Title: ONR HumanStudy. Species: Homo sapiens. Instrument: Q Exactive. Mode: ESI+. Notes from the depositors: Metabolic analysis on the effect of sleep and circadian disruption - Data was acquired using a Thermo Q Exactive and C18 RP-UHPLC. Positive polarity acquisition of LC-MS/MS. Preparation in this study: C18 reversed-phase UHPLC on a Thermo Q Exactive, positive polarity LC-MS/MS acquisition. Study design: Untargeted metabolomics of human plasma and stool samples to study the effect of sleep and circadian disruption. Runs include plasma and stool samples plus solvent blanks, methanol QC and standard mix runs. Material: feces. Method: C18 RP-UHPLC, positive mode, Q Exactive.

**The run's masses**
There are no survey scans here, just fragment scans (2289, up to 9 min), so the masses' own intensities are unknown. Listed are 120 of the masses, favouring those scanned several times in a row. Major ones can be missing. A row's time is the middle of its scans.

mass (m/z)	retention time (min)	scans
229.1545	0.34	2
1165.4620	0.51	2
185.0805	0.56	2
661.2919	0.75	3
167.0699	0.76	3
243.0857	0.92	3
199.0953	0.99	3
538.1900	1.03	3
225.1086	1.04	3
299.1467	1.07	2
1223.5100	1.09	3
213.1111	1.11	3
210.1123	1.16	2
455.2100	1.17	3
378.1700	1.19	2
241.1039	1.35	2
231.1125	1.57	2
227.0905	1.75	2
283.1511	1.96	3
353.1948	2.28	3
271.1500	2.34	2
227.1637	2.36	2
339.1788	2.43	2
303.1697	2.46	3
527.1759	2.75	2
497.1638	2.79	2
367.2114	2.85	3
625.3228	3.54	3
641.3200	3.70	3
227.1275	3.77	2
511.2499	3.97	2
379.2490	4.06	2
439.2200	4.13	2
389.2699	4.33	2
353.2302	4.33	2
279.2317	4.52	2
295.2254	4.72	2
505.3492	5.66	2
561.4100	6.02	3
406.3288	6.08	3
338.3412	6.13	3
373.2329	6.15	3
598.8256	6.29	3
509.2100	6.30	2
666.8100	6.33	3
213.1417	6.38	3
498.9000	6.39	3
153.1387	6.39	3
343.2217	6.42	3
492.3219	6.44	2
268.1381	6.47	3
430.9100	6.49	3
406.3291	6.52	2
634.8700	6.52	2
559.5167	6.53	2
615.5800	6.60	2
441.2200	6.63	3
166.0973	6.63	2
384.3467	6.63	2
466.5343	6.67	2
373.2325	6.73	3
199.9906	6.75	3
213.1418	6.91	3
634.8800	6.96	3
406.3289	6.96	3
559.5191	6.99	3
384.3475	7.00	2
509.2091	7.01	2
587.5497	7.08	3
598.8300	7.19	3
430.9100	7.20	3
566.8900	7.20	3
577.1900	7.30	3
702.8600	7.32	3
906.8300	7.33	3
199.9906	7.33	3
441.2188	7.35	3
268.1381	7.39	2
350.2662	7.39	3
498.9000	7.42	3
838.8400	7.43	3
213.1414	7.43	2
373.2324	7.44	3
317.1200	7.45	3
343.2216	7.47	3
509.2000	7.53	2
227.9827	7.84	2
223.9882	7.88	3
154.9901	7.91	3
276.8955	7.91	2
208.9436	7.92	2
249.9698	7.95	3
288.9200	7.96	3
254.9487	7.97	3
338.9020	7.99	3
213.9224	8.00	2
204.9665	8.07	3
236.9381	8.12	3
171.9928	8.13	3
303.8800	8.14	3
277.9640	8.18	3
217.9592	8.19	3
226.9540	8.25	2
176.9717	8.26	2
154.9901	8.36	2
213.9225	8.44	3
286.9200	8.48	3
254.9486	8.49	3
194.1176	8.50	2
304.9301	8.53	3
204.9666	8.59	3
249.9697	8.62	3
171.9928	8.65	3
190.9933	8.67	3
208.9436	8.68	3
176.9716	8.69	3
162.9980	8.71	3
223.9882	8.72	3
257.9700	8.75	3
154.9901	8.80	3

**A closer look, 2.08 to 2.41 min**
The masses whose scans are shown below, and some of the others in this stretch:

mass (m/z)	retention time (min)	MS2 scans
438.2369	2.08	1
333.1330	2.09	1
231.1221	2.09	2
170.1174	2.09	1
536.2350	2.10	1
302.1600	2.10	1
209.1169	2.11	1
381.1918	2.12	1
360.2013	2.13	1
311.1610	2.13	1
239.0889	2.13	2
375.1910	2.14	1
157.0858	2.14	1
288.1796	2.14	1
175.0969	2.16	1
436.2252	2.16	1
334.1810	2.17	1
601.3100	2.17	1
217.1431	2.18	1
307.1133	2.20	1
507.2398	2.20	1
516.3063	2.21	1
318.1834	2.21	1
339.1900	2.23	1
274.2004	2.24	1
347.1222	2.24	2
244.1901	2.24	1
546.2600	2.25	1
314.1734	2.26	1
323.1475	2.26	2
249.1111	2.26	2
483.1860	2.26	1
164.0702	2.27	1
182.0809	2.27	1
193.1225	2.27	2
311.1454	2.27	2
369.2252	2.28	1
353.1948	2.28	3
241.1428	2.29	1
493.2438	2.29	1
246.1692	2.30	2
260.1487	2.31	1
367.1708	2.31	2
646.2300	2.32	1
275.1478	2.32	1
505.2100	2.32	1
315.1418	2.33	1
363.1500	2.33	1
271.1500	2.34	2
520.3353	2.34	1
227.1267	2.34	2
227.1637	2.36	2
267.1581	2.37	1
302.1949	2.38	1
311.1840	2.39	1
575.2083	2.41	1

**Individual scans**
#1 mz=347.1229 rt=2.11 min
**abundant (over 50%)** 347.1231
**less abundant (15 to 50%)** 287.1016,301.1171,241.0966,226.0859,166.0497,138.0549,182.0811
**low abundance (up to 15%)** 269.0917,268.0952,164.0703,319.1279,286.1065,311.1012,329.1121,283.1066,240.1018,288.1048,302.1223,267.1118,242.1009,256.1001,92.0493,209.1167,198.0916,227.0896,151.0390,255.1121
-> Ion C17H19N2O6+, likely [M+H]+ of C17H18N2O6; structure open.
Peak assignments: 347.1231 C17H19N2O6+ (precursor); 329.1121 C17H17N2O5+ (loss of H2O); 319.1279 C16H19N2O5+ (loss of CO); 311.1012 C17H15N2O4+ (loss of 2 H2O); 301.1171 C16H17N2O4+ (loss of CH2O2); 287.1016 C15H15N2O4+ (loss of C2H4O2); 286.1065 C16H16NO4+ (loss of CH3NO2); 283.1066 C16H15N2O3+ (loss of CH2O2 + H2O); 269.0917 C15H13N2O3+ (loss of C2H6O3); 268.0952 C16H14NO3+ (loss of CH5NO3); 267.1118 C16H15N2O2+ (loss of CH4O4); 255.1121 C15H15N2O2+ (loss of C2H4O4); 241.0966 C14H13N2O2+; 240.1018 C15H14NO2+; 226.0859 C14H12NO2+; 198.0916 C13H12NO+; 182.0811 C9H12NO3+; 166.0497 C8H8NO3+; 164.0703 C9H10NO2+; 151.0390 C8H7O3+; 138.0549 C7H8NO2+; 92.0493 C6H6N+

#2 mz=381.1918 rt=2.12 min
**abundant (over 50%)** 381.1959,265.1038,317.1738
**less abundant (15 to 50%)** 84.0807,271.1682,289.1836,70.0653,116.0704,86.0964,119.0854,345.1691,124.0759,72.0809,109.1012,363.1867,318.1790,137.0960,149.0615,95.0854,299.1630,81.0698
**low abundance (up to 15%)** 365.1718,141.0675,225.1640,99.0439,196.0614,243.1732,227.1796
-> Fragments with one fitting formula: 119.0854 C9H11+, 116.0704 C5H10NO2+, 109.1012 C8H13+, 95.0854 C7H11+, 86.0964 C5H12N+, 84.0807 C5H10N+, 81.0698 C6H9+, 72.0809 C4H10N+, 70.0653 C4H8N+. Possible markers: 86.0964 (leucine or isoleucine immonium), 84.0807 (lysine or pipecolate immonium), 70.0653 (proline immonium). Formula: undetermined. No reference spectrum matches.

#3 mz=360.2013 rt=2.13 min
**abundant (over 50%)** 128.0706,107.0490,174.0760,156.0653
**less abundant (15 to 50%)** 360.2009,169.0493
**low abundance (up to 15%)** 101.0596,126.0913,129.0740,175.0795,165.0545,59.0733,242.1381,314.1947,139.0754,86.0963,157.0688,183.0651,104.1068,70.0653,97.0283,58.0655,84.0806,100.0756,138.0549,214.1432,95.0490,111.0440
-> Ion C17H30NO7+, likely [M+H]+ of C17H29NO7; structure open.
Peak assignments: 360.2009 C17H30NO7+ (precursor); 314.1947 C16H28NO5+ (loss of CH2O2); 242.1381 C12H20NO4+; 183.0651 C9H11O4+; 174.0760 C7H12NO4+; 169.0493 C8H9O4+; 165.0545 C9H9O3+; 156.0653 C7H10NO3+; 139.0754 C8H11O2+; 128.0706 C6H10NO2+; 126.0913 C7H12NO+; 107.0490 C7H7O+; 101.0596 C5H9O2+; 86.0963 C5H12N+

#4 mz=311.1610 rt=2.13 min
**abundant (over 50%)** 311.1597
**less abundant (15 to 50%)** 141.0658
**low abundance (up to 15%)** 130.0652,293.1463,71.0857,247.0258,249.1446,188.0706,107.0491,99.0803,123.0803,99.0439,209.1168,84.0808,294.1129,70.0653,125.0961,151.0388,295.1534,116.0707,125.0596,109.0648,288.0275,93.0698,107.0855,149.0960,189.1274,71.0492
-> Fragments with one fitting formula: 130.0652 C9H8N+, 116.0707 C5H10NO2+, 107.0855 C8H11+, 93.0698 C7H9+, 84.0808 C5H10N+, 71.0857 C5H11+, 70.0653 C4H8N+. Possible markers: 130.0652 (indole methylene). Formula: undetermined. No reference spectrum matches.

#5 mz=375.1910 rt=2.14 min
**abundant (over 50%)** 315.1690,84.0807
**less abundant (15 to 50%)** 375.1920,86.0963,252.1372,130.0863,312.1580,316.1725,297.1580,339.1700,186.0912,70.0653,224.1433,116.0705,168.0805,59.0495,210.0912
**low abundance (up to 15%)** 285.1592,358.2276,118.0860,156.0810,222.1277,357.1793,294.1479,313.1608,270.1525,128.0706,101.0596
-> Ion C20H27N2O5+, likely [M+H]+ of C20H26N2O5; structure open.
Peak assignments: 375.1920 C20H27N2O5+ (precursor); 357.1793 C20H25N2O4+ (loss of H2O); 339.1700 C20H23N2O3+ (loss of 2 H2O); 315.1690 C18H23N2O3+ (loss of C2H4O2); 312.1580 C19H22NO3+ (loss of CH5NO2); 297.1580 C18H21N2O2+ (loss of C2H6O3); 294.1479 C19H20NO2+; 285.1592 C17H21N2O2+ (loss of C3H6O3); 252.1372 C17H18NO+; 224.1433 C16H18N+; 222.1277 C16H16N+; 210.0912 C14H12NO+; 186.0912 C12H12NO+; 168.0805 C12H10N+; 156.0810 C11H10N+; 130.0863 C6H12NO2+; 128.0706 C6H10NO2+; 118.0860 C5H12NO2+; 116.0705 C5H10NO2+; 101.0596 C5H9O2+; 86.0963 C5H12N+; 84.0807 C5H10N+; 70.0653 C4H8N+; 59.0495 C3H7O+

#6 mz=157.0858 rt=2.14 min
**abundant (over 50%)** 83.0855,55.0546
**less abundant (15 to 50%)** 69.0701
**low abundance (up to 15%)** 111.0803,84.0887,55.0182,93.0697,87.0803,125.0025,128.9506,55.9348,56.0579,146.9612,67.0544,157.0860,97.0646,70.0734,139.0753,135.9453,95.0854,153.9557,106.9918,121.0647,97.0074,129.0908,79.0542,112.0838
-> Composition C8H13O3+; not identified further.
Peak assignments: 157.0860 C8H13O3+ (precursor); 111.0803 C7H11O+ (loss of CH2O2); 93.0697 C7H9+ (loss of CH2O2 + H2O); 87.0803 C5H11O+ (loss of C3H2O2); 83.0855 C6H11+ (loss of C2H2O3); 69.0701 C5H9+ (loss of C3H4O3); 55.0546 C4H7+; 55.0182 C3H3O+

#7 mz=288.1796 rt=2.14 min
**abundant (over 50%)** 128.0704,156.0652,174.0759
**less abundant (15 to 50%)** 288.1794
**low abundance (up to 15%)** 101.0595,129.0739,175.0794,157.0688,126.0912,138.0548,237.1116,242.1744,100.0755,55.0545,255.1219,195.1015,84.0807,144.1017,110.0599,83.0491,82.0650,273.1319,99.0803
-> Ion C14H26NO5+, likely [M+H]+ of C14H25NO5; structure open. Class: Carboxylic acids and derivatives.
Peak assignments: 288.1794 C14H26NO5+ (precursor); 174.0759 C7H12NO4+; 156.0652 C7H10NO3+; 128.0704 C6H10NO2+; 101.0595 C5H9O2+

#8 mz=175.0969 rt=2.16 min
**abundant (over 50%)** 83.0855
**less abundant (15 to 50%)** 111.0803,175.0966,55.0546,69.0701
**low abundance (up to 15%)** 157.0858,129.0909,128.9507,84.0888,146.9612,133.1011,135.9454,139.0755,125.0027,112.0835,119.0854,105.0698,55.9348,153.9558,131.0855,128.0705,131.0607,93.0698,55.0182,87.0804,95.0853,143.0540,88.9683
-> Composition C8H15O4+; not identified further. Class: Fatty Acyls.
Peak assignments: 175.0966 C8H15O4+ (precursor); 157.0858 C8H13O3+ (loss of H2O); 139.0755 C8H11O2+ (loss of 2 H2O); 129.0909 C7H13O2+ (loss of CH2O2); 111.0803 C7H11O+ (loss of CH2O2 + H2O); 83.0855 C6H11+ (loss of C2H4O4); 69.0701 C5H9+; 55.0546 C4H7+

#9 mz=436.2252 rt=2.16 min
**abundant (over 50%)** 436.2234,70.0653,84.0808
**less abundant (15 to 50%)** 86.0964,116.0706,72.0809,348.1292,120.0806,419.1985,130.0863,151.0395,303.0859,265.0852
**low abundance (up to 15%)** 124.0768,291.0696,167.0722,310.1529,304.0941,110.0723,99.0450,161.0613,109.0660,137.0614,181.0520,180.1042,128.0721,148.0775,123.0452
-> Losses from the precursor: NH3 to 419.1985. Fragments with one fitting formula: 120.0806 C8H10N+, 116.0706 C5H10NO2+, 99.0450 C5H7O2+, 86.0964 C5H12N+, 84.0808 C5H10N+, 72.0809 C4H10N+, 70.0653 C4H8N+. Possible markers: 120.0806 (phenylalanine immonium), 86.0964 (leucine or isoleucine immonium), 84.0808 (lysine or pipecolate immonium). Formula: undetermined. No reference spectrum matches.

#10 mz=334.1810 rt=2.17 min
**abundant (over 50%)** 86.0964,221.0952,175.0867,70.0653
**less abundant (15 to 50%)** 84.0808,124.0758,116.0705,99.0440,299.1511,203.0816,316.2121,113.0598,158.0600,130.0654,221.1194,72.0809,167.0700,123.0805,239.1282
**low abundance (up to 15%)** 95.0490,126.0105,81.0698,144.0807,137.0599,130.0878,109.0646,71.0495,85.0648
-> Fragments with one fitting formula: 144.0807 C10H10N+, 130.0654 C9H8N+, 116.0705 C5H10NO2+, 86.0964 C5H12N+, 84.0808 C5H10N+, 81.0698 C6H9+, 72.0809 C4H10N+, 71.0495 C4H7O+, 70.0653 C4H8N+. Possible markers: 130.0654 (indole methylene), 86.0964 (leucine or isoleucine immonium), 84.0808 (lysine or pipecolate immonium). Formula: undetermined. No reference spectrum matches.

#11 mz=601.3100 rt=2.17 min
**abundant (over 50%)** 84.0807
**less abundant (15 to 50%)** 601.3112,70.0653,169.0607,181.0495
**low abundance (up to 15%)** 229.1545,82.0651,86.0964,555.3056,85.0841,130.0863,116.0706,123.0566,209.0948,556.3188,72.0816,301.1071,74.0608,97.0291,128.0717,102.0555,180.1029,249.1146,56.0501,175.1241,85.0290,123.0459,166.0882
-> Fragments with one fitting formula: 86.0964 C5H12N+, 84.0807 C5H10N+, 82.0651 C5H8N+, 70.0653 C4H8N+. Possible markers: 84.0807 (lysine or pipecolate immonium), 70.0653 (proline immonium). Tentative formulas, best first: C32H45N2O9+ 0.25. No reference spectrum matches.

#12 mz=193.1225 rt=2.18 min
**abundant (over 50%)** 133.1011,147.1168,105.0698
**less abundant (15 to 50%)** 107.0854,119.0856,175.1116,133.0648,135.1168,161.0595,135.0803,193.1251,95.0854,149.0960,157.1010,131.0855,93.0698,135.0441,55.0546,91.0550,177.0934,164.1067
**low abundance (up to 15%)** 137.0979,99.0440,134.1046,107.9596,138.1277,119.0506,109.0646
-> Composition C12H17O2+; not identified further.
Peak assignments: 175.1116 C12H15O+ (loss of H2O); 157.1010 C12H13+ (loss of 2 H2O); 149.0960 C10H13O+ (loss of C2H4O); 147.1168 C11H15+ (loss of CH2O2); 135.1168 C10H15+ (loss of C2H2O2); 135.0803 C9H11O+ (loss of C3H6O); 135.0441 C8H7O2+ (loss of C4H10); 133.1011 C10H13+ (loss of C2H4O2); 133.0648 C9H9O+ (loss of C3H8O); 131.0855 C10H11+ (loss of C2H6O2); 119.0856 C9H11+ (loss of C3H6O2); 109.0646 C7H9O+ (loss of C5H8O); 107.0854 C8H11+ (loss of C4H6O2); 105.0698 C8H9+ (loss of C4H8O2); 99.0440 C5H7O2+ (loss of C7H10); 95.0854 C7H11+ (loss of C5H6O2); 93.0698 C7H9+; 91.0550 C7H7+; 55.0546 C4H7+

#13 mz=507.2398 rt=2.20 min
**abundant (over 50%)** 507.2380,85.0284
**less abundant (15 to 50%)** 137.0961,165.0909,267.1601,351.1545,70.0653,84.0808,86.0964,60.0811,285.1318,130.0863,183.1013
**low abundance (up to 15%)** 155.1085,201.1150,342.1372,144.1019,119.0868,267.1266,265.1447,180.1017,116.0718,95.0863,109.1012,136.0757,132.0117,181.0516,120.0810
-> Fragments with one fitting formula: 120.0810 C8H10N+, 109.1012 C8H13+, 95.0863 C7H11+, 86.0964 C5H12N+, 85.0284 C4H5O2+, 84.0808 C5H10N+, 70.0653 C4H8N+, 60.0811 C3H10N+. Possible markers: 86.0964 (leucine or isoleucine immonium), 85.0284 (the acylcarnitine marker), 84.0808 (lysine or pipecolate immonium). Formula: undetermined. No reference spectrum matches.

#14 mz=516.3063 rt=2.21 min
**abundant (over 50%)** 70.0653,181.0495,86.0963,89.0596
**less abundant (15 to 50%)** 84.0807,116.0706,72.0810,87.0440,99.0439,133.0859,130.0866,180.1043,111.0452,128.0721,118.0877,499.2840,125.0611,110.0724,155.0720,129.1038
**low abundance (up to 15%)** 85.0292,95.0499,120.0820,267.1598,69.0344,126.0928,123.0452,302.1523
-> Fragments with one fitting formula: 130.0866 C6H12NO2+, 116.0706 C5H10NO2+, 95.0499 C6H7O+, 89.0596 C4H9O2+, 87.0440 C4H7O2+, 86.0963 C5H12N+, 85.0292 C4H5O2+, 84.0807 C5H10N+, 72.0810 C4H10N+, 70.0653 C4H8N+, 69.0344 C4H5O+. Possible markers: 89.0596 (polyethylene glycol unit), 86.0963 (leucine or isoleucine immonium), 84.0807 (lysine or pipecolate immonium). Tentative formulas, best first: C24H48NNaO7P+ 0.34; C26H47NO7P+ 0.16. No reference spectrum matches.

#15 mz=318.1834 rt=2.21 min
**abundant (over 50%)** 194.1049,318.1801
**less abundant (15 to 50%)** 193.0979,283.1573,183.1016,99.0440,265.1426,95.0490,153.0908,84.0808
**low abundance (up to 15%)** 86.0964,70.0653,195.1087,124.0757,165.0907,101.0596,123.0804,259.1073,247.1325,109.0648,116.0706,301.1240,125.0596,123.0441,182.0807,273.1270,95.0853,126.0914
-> Fragments with one fitting formula: 116.0706 C5H10NO2+, 95.0853 C7H11+, 86.0964 C5H12N+, 84.0808 C5H10N+, 70.0653 C4H8N+. Possible markers: 84.0808 (lysine or pipecolate immonium). Formula: undetermined. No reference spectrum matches.

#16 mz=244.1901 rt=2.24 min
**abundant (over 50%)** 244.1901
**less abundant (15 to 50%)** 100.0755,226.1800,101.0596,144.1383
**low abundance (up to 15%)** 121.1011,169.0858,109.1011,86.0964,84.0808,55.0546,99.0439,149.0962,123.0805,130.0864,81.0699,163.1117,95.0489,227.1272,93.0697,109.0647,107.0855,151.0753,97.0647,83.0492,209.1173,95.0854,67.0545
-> Ion C13H26NO3+, likely [M+H]+ of C13H25NO3; structure open.
Peak assignments: 244.1901 C13H26NO3+ (precursor); 226.1800 C13H24NO2+ (loss of H2O); 163.1117 C11H15O+; 149.0962 C10H13O+; 144.1383 C8H18NO+; 130.0864 C6H12NO2+; 121.1011 C9H13+; 109.1011 C8H13+; 109.0647 C7H9O+; 107.0855 C8H11+; 101.0596 C5H9O2+; 100.0755 C5H10NO+; 99.0439 C5H7O2+; 97.0647 C6H9O+; 95.0854 C7H11+; 95.0489 C6H7O+; 93.0697 C7H9+; 86.0964 C5H12N+; 84.0808 C5H10N+; 83.0492 C5H7O+; 81.0699 C6H9+; 67.0545 C5H7+; 55.0546 C4H7+

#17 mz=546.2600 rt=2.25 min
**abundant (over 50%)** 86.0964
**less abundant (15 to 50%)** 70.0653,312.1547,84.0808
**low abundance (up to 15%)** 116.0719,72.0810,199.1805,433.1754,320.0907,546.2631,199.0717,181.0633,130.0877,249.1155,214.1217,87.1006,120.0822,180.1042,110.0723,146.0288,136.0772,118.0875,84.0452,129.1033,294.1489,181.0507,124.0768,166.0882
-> Fragments with one fitting formula: 86.0964 C5H12N+, 84.0808 C5H10N+, 84.0452 C4H6NO+, 72.0810 C4H10N+, 70.0653 C4H8N+. Possible markers: 86.0964 (leucine or isoleucine immonium), 84.0808 (lysine or pipecolate immonium), 70.0653 (proline immonium). Formula: undetermined. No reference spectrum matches.

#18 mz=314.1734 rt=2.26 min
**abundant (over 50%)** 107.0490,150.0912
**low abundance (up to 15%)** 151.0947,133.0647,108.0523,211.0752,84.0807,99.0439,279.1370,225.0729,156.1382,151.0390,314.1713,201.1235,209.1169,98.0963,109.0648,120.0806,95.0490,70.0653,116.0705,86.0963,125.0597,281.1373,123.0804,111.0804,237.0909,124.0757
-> Composition C19H24NO3+; not identified further.
Peak assignments: 314.1713 C19H24NO3+ (precursor); 279.1370 C19H19O2+ (loss of H2O + NH3); 211.0752 C14H11O2+; 209.1169 C12H17O3+; 156.1382 C9H18NO+; 151.0390 C8H7O3+; 150.0912 C9H12NO+; 133.0647 C9H9O+; 120.0806 C8H10N+; 109.0648 C7H9O+; 107.0490 C7H7O+; 99.0439 C5H7O2+; 98.0963 C6H12N+; 95.0490 C6H7O+; 84.0807 C5H10N+; 70.0653 C4H8N+

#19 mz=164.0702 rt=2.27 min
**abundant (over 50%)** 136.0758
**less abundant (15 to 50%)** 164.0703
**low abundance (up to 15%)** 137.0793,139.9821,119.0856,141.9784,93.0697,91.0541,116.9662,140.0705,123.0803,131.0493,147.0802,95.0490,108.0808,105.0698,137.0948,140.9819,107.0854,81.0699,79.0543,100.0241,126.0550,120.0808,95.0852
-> Composition C9H10NO2+; not identified further. Another ion of the same compound would help confirm this.
Peak assignments: 164.0703 C9H10NO2+ (precursor); 136.0758 C8H10NO+ (loss of CO)

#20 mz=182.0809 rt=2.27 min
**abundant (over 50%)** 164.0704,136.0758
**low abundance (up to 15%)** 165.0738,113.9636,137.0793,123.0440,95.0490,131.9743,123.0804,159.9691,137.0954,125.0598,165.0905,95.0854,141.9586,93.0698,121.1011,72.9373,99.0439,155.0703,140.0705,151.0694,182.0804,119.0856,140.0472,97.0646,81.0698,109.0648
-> Composition C9H12NO3+; not identified further.
Peak assignments: 182.0804 C9H12NO3+ (precursor); 164.0704 C9H10NO2+ (loss of H2O); 136.0758 C8H10NO+ (loss of CH2O2); 123.0440 C7H7O2+ (loss of C2H5NO); 95.0490 C6H7O+ (loss of C3H5NO2)

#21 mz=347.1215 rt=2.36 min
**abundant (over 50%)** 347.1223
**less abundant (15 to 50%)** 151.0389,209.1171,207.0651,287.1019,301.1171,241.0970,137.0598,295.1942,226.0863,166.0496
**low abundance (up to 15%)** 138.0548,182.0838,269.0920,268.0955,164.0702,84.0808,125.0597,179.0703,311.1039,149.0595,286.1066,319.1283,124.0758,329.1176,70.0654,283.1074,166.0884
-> Losses from the precursor: CH2O2 to 301.1171, C2H4O2 to 287.1019. Fragments with one fitting formula: 84.0808 C5H10N+, 70.0654 C4H8N+. Possible markers: 84.0808 (lysine or pipecolate immonium), 70.0654 (proline immonium). Tentative formulas, best first: C17H19N2O6+ 0.24. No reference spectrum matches.

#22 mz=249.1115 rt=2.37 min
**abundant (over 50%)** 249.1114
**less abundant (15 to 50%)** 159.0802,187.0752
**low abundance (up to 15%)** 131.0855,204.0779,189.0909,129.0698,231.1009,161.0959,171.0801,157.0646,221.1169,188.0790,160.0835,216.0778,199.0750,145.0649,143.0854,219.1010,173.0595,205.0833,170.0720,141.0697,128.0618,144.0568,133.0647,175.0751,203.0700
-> Composition C14H17O4+; not identified further.
Peak assignments: 249.1114 C14H17O4+ (precursor); 231.1009 C14H15O3+ (loss of H2O); 221.1169 C13H17O3+ (loss of CO); 219.1010 C13H15O3+ (loss of CH2O); 216.0778 C13H12O3+•; 204.0779 C12H12O3+•; 203.0700 C12H11O3+ (loss of C2H6O); 199.0750 C13H11O2+; 189.0909 C12H13O2+ (loss of C2H4O2); 187.0752 C12H11O2+ (loss of C2H6O2); 175.0751 C11H11O2+ (loss of C3H6O2); 173.0595 C11H9O2+ (loss of C3H8O2); 171.0801 C12H11O+ (loss of C2H6O3); 170.0720 C12H10O+•; 161.0959 C11H13O+ (loss of C3H4O3); 159.0802 C11H11O+ (loss of C3H6O3); 157.0646 C11H9O+ (loss of C3H8O3); 145.0649 C10H9O+; 143.0854 C11H11+; 141.0697 C11H9+; 133.0647 C9H9O+; 131.0855 C10H11+; 129.0698 C10H9+

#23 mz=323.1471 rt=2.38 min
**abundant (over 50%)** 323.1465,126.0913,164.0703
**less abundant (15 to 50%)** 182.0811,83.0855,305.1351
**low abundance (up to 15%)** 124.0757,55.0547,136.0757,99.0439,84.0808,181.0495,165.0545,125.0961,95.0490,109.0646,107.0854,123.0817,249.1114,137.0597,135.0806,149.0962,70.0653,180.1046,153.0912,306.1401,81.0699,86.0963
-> Fragments with one fitting formula: 107.0854 C8H11+, 86.0963 C5H12N+, 84.0808 C5H10N+, 83.0855 C6H11+, 81.0699 C6H9+, 70.0653 C4H8N+, 55.0547 C4H7+. Formula: undetermined. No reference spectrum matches.

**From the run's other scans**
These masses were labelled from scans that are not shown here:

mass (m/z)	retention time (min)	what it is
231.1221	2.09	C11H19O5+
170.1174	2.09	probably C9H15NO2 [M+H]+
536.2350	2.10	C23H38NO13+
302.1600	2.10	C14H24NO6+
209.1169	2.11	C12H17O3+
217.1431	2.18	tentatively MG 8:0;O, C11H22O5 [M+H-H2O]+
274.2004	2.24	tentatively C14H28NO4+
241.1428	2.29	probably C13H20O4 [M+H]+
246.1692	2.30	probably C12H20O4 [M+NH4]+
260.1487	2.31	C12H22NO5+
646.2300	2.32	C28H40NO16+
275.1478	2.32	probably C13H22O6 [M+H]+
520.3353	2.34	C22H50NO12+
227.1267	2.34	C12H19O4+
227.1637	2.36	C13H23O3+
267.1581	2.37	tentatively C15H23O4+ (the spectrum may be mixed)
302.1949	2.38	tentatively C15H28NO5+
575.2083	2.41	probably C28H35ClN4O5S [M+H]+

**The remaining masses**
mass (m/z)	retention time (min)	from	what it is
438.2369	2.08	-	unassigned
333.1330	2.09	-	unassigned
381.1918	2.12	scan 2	unassigned
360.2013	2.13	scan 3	probably C17H29NO7 [M+H]+
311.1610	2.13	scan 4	unassigned
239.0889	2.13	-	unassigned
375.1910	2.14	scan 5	probably C20H26N2O5 [M+H]+
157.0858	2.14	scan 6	C8H13O3+
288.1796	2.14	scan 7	probably C14H25NO5 [M+H]+
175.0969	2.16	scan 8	C8H15O4+
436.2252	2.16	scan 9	unassigned
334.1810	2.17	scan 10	unassigned
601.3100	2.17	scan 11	unassigned
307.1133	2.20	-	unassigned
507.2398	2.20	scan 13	unassigned
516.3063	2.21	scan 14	unassigned
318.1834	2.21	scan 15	unassigned
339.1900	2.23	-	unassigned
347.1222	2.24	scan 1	probably C17H18N2O6 [M+H]+
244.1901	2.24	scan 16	probably C13H25NO3 [M+H]+
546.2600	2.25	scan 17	unassigned
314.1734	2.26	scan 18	C19H24NO3+
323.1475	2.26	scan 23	unassigned
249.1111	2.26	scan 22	C14H17O4+
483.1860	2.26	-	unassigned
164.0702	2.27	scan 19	probably C9H10NO2+
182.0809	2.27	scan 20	C9H12NO3+
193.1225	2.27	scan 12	C12H17O2+
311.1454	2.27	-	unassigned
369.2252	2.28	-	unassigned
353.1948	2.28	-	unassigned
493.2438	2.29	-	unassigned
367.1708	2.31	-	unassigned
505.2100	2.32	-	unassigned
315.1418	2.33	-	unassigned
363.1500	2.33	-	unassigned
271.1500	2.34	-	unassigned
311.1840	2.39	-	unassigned